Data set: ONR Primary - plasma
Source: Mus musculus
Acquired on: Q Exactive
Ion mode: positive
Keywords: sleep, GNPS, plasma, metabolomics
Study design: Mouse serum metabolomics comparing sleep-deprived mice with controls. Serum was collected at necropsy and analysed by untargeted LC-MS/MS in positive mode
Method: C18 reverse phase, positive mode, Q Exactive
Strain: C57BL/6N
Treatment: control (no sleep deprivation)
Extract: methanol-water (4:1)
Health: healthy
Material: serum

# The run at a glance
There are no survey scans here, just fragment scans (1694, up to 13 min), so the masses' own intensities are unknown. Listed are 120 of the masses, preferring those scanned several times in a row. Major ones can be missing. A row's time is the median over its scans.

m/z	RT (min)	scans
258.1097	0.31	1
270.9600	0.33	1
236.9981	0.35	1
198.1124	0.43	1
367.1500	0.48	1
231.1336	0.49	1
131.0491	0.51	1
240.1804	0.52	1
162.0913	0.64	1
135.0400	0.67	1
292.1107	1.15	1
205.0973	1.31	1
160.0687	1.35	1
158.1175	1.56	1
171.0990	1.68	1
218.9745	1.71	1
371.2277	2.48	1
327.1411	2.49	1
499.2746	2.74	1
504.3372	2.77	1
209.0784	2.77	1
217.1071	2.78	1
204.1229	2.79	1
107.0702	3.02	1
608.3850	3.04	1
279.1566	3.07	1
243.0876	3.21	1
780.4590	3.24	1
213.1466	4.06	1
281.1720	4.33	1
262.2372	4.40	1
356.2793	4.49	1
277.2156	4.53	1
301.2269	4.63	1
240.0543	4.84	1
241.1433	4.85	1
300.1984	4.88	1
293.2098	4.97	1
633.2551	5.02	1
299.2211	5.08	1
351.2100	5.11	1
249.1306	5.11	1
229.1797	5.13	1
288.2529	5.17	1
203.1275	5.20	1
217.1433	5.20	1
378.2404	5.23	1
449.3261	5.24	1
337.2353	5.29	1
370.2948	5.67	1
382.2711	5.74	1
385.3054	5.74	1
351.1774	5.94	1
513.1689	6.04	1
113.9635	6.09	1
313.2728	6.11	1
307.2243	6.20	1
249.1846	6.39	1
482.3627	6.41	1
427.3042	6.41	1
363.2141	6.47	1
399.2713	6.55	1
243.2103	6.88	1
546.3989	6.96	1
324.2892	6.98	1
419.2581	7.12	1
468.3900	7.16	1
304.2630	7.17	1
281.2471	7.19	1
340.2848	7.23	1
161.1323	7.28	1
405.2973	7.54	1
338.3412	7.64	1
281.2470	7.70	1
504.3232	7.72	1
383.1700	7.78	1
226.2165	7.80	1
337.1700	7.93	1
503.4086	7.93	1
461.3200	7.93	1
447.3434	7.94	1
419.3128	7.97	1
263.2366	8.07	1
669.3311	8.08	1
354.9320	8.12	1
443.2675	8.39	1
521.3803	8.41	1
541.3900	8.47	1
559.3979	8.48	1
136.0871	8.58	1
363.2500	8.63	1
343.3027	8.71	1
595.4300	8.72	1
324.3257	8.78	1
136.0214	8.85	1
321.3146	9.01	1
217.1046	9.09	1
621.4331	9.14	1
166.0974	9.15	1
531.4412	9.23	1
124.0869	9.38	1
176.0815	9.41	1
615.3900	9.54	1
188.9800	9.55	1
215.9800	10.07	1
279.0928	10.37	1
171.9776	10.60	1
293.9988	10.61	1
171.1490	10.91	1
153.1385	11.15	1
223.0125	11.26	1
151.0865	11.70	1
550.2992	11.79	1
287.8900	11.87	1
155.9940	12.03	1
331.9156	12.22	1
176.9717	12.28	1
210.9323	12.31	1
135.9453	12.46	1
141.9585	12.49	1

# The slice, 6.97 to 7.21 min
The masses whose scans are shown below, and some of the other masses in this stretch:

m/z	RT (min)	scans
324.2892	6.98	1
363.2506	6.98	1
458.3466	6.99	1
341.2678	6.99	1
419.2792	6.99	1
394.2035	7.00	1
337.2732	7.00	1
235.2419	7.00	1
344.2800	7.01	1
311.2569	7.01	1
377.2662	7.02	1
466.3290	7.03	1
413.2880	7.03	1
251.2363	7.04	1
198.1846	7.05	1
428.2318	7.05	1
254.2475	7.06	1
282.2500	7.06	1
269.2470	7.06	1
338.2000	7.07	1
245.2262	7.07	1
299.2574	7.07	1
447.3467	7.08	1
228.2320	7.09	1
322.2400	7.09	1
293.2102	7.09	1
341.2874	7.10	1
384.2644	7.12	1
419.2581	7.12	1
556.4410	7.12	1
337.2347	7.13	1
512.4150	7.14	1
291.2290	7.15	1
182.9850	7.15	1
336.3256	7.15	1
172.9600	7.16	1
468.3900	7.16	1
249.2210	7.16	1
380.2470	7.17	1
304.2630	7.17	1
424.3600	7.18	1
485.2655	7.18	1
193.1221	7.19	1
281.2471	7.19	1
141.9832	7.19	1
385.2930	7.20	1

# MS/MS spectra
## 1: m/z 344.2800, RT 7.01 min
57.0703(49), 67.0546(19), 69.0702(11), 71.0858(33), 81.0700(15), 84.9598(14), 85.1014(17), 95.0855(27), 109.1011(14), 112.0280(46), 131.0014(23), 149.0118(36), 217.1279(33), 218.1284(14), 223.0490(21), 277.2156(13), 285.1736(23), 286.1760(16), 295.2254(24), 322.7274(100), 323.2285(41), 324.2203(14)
Tentative composition C19H38NO4+. This scan alone may not settle the call. Much of the strong signal is not assigned to this ion.

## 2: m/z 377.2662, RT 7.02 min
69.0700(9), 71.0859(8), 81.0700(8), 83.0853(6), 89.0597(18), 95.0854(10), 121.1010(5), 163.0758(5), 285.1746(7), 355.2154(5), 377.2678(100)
Tentative composition C21H38NaO4+. The call may need more than this one scan.
Assigned peaks: 69.0700 = C5H9+; 71.0859 = C5H11+; 81.0700 = C6H9+; 83.0853 = C6H11+; 95.0854 = C7H11+; 121.1010 = C9H13+; 163.0758 = C10H11O2+; 377.2678 = C21H38NaO4+ precursor

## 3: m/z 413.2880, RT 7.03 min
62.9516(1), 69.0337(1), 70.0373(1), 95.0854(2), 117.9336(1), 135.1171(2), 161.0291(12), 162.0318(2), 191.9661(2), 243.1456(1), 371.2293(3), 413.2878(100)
Fragments with one fitting formula: 135.1171 C10H15+, 95.0854 C7H11+, 69.0337 C4H5O+.

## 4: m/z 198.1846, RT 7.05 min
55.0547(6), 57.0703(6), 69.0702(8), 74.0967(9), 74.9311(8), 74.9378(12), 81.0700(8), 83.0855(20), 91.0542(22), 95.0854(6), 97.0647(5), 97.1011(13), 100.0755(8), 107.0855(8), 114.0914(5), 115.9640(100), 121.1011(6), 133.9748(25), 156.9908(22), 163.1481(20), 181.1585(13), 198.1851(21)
Composition C12H24NO+; not identified further. Much of the strong signal is not assigned to this ion.

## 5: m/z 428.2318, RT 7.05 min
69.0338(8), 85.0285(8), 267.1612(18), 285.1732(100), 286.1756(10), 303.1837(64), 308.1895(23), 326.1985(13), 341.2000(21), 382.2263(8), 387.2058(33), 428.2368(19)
Fragments with one fitting formula: 85.0285 C4H5O2+, 69.0338 C4H5O+.

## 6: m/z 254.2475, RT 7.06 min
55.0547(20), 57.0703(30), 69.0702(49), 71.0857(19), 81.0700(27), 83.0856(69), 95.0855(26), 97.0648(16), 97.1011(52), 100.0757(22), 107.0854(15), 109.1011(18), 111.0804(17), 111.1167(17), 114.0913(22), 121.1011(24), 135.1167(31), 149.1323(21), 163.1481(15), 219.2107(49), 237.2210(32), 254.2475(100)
Likely formula C16H31NO ([M+H]+, ion C16H32NO+). Likely class: Fatty Acyls.
Assigned peaks: 55.0547 = C4H7+; 57.0703 = C4H9+; 69.0702 = C5H9+; 71.0857 = C5H11+; 81.0700 = C6H9+; 83.0856 = C6H11+; 95.0855 = C7H11+; 97.0648 = C6H9O+; 97.1011 = C7H13+; 100.0757 = C5H10NO+; 107.0854 = C8H11+; 109.1011 = C8H13+; 111.0804 = C7H11O+; 111.1167 = C8H15+; 114.0913 = C6H12NO+; 121.1011 = C9H13+; 135.1167 = C10H15+; 219.2107 = C16H27+; 237.2210 = C16H29O+; 254.2475 = C16H32NO+ precursor

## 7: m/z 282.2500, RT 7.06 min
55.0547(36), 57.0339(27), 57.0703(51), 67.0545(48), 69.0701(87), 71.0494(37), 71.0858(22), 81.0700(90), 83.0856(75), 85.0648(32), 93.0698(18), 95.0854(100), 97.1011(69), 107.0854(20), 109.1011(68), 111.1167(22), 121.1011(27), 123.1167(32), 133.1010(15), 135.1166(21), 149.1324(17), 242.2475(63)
Tentative composition C18H33O2+. The selected precursor is its M+1 isotope peak.

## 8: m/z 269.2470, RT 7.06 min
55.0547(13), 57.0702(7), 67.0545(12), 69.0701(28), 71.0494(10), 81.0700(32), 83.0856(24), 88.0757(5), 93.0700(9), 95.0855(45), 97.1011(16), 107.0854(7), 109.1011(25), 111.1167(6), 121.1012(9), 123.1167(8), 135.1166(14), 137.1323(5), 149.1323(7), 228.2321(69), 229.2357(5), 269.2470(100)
Composition C17H33O2+; not identified further.
Assigned peaks: 55.0547 = C4H7+; 57.0702 = C4H9+; 67.0545 = C5H7+; 69.0701 = C5H9+; 71.0494 = C4H7O+; 81.0700 = C6H9+; 83.0856 = C6H11+; 93.0700 = C7H9+; 95.0855 = C7H11+; 97.1011 = C7H13+; 107.0854 = C8H11+; 109.1011 = C8H13+; 111.1167 = C8H15+; 121.1012 = C9H13+; 123.1167 = C9H15+; 135.1166 = C10H15+; 137.1323 = C10H17+; 269.2470 = C17H33O2+ precursor

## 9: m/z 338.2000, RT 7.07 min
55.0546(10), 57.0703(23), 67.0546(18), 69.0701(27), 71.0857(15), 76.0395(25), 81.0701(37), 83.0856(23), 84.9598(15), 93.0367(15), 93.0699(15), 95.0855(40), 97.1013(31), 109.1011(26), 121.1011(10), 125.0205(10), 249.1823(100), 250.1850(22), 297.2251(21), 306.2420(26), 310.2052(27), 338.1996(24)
Precursor loses CO to 310.2052. Fragments with one fitting formula: 121.1011 C9H13+, 109.1011 C8H13+, 97.1013 C7H13+, 95.0855 C7H11+, 93.0699 C7H9+, 83.0856 C6H11+, 81.0701 C6H9+, 76.0395 C2H6NO2+, 71.0857 C5H11+, 69.0701 C5H9+, 67.0546 C5H7+, 57.0703 C4H9+, 55.0546 C4H7+.

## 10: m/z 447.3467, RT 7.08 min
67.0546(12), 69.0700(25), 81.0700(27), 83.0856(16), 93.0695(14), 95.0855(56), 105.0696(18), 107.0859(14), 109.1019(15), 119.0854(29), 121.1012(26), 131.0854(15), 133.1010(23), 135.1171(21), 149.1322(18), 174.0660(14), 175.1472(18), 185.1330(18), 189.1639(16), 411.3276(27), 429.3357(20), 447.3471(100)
Composition C28H47O4+; not identified further.
Assigned peaks: 67.0546 = C5H7+; 69.0700 = C5H9+; 81.0700 = C6H9+; 83.0856 = C6H11+; 93.0695 = C7H9+; 95.0855 = C7H11+; 105.0696 = C8H9+; 107.0859 = C8H11+; 109.1019 = C8H13+; 119.0854 = C9H11+; 121.1012 = C9H13+; 131.0854 = C10H11+; 133.1010 = C10H13+; 135.1171 = C10H15+; 149.1322 = C11H17+; 175.1472 = C13H19+; 185.1330 = C14H17+; 189.1639 = C14H21+; 429.3357 = C28H45O3+; 447.3471 = C28H47O4+ precursor

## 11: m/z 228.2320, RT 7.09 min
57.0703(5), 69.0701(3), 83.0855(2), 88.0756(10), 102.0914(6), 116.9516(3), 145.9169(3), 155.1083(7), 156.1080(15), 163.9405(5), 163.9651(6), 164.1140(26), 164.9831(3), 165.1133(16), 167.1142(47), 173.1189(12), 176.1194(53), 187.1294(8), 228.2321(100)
Composition C14H30NO+; not identified further. This scan alone may not settle the call. Much of the strong signal is not assigned to this ion.

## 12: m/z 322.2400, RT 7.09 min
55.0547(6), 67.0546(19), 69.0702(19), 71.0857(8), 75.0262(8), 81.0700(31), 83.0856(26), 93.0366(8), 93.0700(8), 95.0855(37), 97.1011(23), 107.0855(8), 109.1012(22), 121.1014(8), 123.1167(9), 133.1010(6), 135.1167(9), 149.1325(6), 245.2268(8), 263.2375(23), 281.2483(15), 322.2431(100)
Fragments with one fitting formula: 121.1014 C9H13+, 109.1012 C8H13+, 107.0855 C8H11+, 97.1011 C7H13+, 95.0855 C7H11+, 93.0700 C7H9+, 83.0856 C6H11+, 81.0700 C6H9+, 71.0857 C5H11+, 69.0702 C5H9+, 67.0546 C5H7+, 55.0547 C4H7+.

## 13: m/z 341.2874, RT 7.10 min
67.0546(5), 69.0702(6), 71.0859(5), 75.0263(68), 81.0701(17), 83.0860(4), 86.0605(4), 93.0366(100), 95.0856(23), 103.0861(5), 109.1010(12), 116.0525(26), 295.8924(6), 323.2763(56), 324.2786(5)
Tentative formulas, best first: C21H41OS+ 0.18. Precursor loses H2O to 323.2763. Fragments with one fitting formula: 109.1010 C8H13+, 95.0856 C7H11+, 81.0701 C6H9+, 69.0702 C5H9+.

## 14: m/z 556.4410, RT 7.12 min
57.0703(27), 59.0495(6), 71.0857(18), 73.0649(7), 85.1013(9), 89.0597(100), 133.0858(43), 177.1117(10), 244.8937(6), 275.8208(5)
Likely Octaethylene glycol monododecyl ether, CCCCCCCCCCCCOCCOCCOCCOCCOCCOCCOCCOCCO or a close isomer (C28H58O9, [M+NH4]+). Likely class: Organooxygen compounds.
Assigned peaks: 57.0703 = C4H9+; 59.0495 = C3H7O+; 71.0857 = C5H11+; 73.0649 = C4H9O+; 85.1013 = C6H13+; 89.0597 = C4H9O2+; 133.0858 = C6H13O3+; 177.1117 = C8H17O4+

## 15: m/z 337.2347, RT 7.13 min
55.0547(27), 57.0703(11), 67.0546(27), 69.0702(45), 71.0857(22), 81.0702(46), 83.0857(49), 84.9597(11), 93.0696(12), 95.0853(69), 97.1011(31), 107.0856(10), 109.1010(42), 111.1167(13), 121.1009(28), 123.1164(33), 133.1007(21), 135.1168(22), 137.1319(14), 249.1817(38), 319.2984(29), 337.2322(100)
Tentative formulas, best first: C18H34NaO4+ 0.08. Fragments with one fitting formula: 137.1319 C10H17+, 135.1168 C10H15+, 133.1007 C10H13+, 123.1164 C9H15+, 121.1009 C9H13+, 111.1167 C8H15+, 109.1010 C8H13+, 107.0856 C8H11+, 97.1011 C7H13+, 95.0853 C7H11+, 93.0696 C7H9+, 83.0857 C6H11+, 81.0702 C6H9+, 71.0857 C5H11+, 69.0702 C5H9+, 67.0546 C5H7+, 57.0703 C4H9+, 55.0547 C4H7+.

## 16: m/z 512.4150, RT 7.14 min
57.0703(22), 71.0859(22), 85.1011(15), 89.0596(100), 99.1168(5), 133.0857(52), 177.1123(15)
Tentatively Dodecylheptaglycol, CCCCCCCCCCCCOCCOCCOCCOCCOCCOCCOCCO or a related isomer (C26H54O8, [M+NH4]+). Likely class: Organooxygen compounds.
Assigned peaks: 57.0703 = C4H9+; 71.0859 = C5H11+; 85.1011 = C6H13+; 89.0596 = C4H9O2+; 99.1168 = C7H15+; 133.0857 = C6H13O3+; 177.1123 = C8H17O4+

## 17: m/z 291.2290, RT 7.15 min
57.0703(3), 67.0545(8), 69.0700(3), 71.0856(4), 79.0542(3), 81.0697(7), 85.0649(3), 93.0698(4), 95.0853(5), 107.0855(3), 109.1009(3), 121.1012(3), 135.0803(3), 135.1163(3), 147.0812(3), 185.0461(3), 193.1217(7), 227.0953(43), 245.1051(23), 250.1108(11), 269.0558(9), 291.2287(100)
Tentative composition C17H32NaO2+.

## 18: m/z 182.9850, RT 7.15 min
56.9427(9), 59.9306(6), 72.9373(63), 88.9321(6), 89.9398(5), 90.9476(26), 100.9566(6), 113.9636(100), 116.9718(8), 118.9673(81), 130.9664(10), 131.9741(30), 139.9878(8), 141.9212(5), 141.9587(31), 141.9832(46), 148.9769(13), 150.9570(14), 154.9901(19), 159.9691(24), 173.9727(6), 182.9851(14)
Reads as inorganic or metal-containing ion.

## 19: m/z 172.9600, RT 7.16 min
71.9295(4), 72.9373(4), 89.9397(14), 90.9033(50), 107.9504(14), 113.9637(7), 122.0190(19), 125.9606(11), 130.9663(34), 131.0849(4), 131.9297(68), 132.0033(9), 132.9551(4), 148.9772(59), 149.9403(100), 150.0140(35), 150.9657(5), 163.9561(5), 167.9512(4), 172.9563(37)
Reads as inorganic or metal-containing ion.

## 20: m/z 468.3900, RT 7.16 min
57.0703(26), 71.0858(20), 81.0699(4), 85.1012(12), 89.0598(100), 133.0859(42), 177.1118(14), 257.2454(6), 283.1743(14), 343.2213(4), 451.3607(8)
Tentatively Hexaethylene glycol monododecyl ether, CCCCCCCCCCCCOCCOCCOCCOCCOCCOCCO or a related isomer (C24H50O7, [M+NH4]+). Likely class: Organooxygen compounds.
Assigned peaks: 57.0703 = C4H9+; 71.0858 = C5H11+; 81.0699 = C6H9+; 85.1012 = C6H13+; 283.1743 = C12H27O7+; 451.3607 = C24H51O7+

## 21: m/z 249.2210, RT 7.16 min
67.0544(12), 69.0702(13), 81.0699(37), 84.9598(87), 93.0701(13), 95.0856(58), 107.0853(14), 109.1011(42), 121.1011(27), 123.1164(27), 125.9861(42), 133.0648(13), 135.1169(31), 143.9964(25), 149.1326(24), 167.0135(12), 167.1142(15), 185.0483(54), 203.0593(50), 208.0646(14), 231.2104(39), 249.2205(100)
Composition C17H29O+; not identified further.
Assigned peaks: 67.0544 = C5H7+; 69.0702 = C5H9+; 81.0699 = C6H9+; 93.0701 = C7H9+; 95.0856 = C7H11+; 107.0853 = C8H11+; 109.1011 = C8H13+; 121.1011 = C9H13+; 123.1164 = C9H15+; 135.1169 = C10H15+; 149.1326 = C11H17+; 231.2104 = C17H27+; 249.2205 = C17H29O+ precursor

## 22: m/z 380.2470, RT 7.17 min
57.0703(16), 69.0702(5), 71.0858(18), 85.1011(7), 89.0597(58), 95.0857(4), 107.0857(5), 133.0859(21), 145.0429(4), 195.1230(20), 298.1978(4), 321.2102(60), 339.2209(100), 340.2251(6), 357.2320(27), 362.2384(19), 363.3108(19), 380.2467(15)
Tentative formulas, best first: C18H38NO5S+ 0.23. Fragments with one fitting formula: 133.0859 C6H13O3+, 89.0597 C4H9O2+, 85.1011 C6H13+, 71.0858 C5H11+, 57.0703 C4H9+. Possible markers: 133.0859 (polyethylene glycol unit), 89.0597 (polyethylene glycol unit).

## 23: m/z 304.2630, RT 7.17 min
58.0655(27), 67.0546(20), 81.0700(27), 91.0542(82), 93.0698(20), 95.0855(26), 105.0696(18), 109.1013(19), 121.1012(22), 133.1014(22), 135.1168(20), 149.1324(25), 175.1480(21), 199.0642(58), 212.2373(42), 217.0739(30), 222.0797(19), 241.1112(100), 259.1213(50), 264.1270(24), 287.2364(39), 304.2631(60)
Composition C20H34NO+; not identified further. This scan alone may not settle the call.
Assigned peaks: 58.0655 = C3H8N+; 67.0546 = C5H7+; 81.0700 = C6H9+; 91.0542 = C7H7+; 93.0698 = C7H9+; 95.0855 = C7H11+; 105.0696 = C8H9+; 109.1013 = C8H13+; 121.1012 = C9H13+; 133.1014 = C10H13+; 135.1168 = C10H15+; 149.1324 = C11H17+; 175.1480 = C13H19+; 212.2373 = C14H30N+; 287.2364 = C20H31O+; 304.2631 = C20H34NO+ precursor

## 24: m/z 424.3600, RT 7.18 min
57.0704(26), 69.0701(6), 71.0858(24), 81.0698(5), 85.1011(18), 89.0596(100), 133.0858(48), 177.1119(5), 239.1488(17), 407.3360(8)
Tentatively Laureth-5, CCCCCCCCCCCCOCCOCCOCCOCCOCCO or a related isomer (C22H46O6, [M+NH4]+). Likely class: Organooxygen compounds.
Assigned peaks: 57.0704 = C4H9+; 69.0701 = C5H9+; 71.0858 = C5H11+; 81.0698 = C6H9+; 85.1011 = C6H13+; 239.1488 = C10H23O6+; 407.3360 = C22H47O6+

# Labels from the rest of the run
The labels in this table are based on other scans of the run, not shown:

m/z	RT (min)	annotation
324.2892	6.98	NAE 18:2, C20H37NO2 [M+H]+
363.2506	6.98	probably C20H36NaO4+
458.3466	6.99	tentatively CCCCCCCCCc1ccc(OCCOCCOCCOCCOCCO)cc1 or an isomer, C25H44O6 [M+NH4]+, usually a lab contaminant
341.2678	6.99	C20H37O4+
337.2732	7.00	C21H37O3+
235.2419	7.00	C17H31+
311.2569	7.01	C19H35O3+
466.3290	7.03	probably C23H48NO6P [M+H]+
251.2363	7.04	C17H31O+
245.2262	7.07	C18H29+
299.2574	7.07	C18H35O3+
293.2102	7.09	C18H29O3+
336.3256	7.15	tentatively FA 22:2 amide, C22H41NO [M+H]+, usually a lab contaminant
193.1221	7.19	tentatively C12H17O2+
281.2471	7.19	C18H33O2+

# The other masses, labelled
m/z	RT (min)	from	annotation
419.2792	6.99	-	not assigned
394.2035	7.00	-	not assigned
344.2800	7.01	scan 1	tentatively C19H38NO4+ (the spectrum may be mixed)
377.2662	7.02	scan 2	tentatively C21H38NaO4+
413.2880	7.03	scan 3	not assigned
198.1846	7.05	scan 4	probably C12H24NO+ (the spectrum may be mixed)
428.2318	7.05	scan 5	not assigned
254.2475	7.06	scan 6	probably C16H31NO [M+H]+
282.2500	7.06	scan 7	perhaps an isotope peak of C18H33O2+
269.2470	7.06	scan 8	C17H33O2+
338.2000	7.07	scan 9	not assigned
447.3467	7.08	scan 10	C28H47O4+
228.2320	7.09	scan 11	probably C14H30NO+ (the spectrum may be mixed)
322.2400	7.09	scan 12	not assigned
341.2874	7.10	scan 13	not assigned
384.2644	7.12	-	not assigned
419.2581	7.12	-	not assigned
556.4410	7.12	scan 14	likely Octaethylene glycol monododecyl ether or an isomer, C28H58O9 [M+NH4]+, usually a lab contaminant
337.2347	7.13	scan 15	not assigned
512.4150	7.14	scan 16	tentatively Dodecylheptaglycol or an isomer, C26H54O8 [M+NH4]+, usually a lab contaminant
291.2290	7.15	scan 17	tentatively C17H32NaO2+
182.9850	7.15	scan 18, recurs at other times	probably an inorganic or metal-containing ion (perhaps background, or a peak's tail)
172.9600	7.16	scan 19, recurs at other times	probably an inorganic or metal-containing ion (perhaps background, or a peak's tail)
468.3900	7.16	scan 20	tentatively Hexaethylene glycol monododecyl ether or an isomer, C24H50O7 [M+NH4]+, usually a lab contaminant
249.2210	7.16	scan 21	C17H29O+
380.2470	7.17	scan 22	not assigned
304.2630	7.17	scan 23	probably C20H34NO+
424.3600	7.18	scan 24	tentatively Laureth-5 or an isomer, C22H46O6 [M+NH4]+, usually a lab contaminant
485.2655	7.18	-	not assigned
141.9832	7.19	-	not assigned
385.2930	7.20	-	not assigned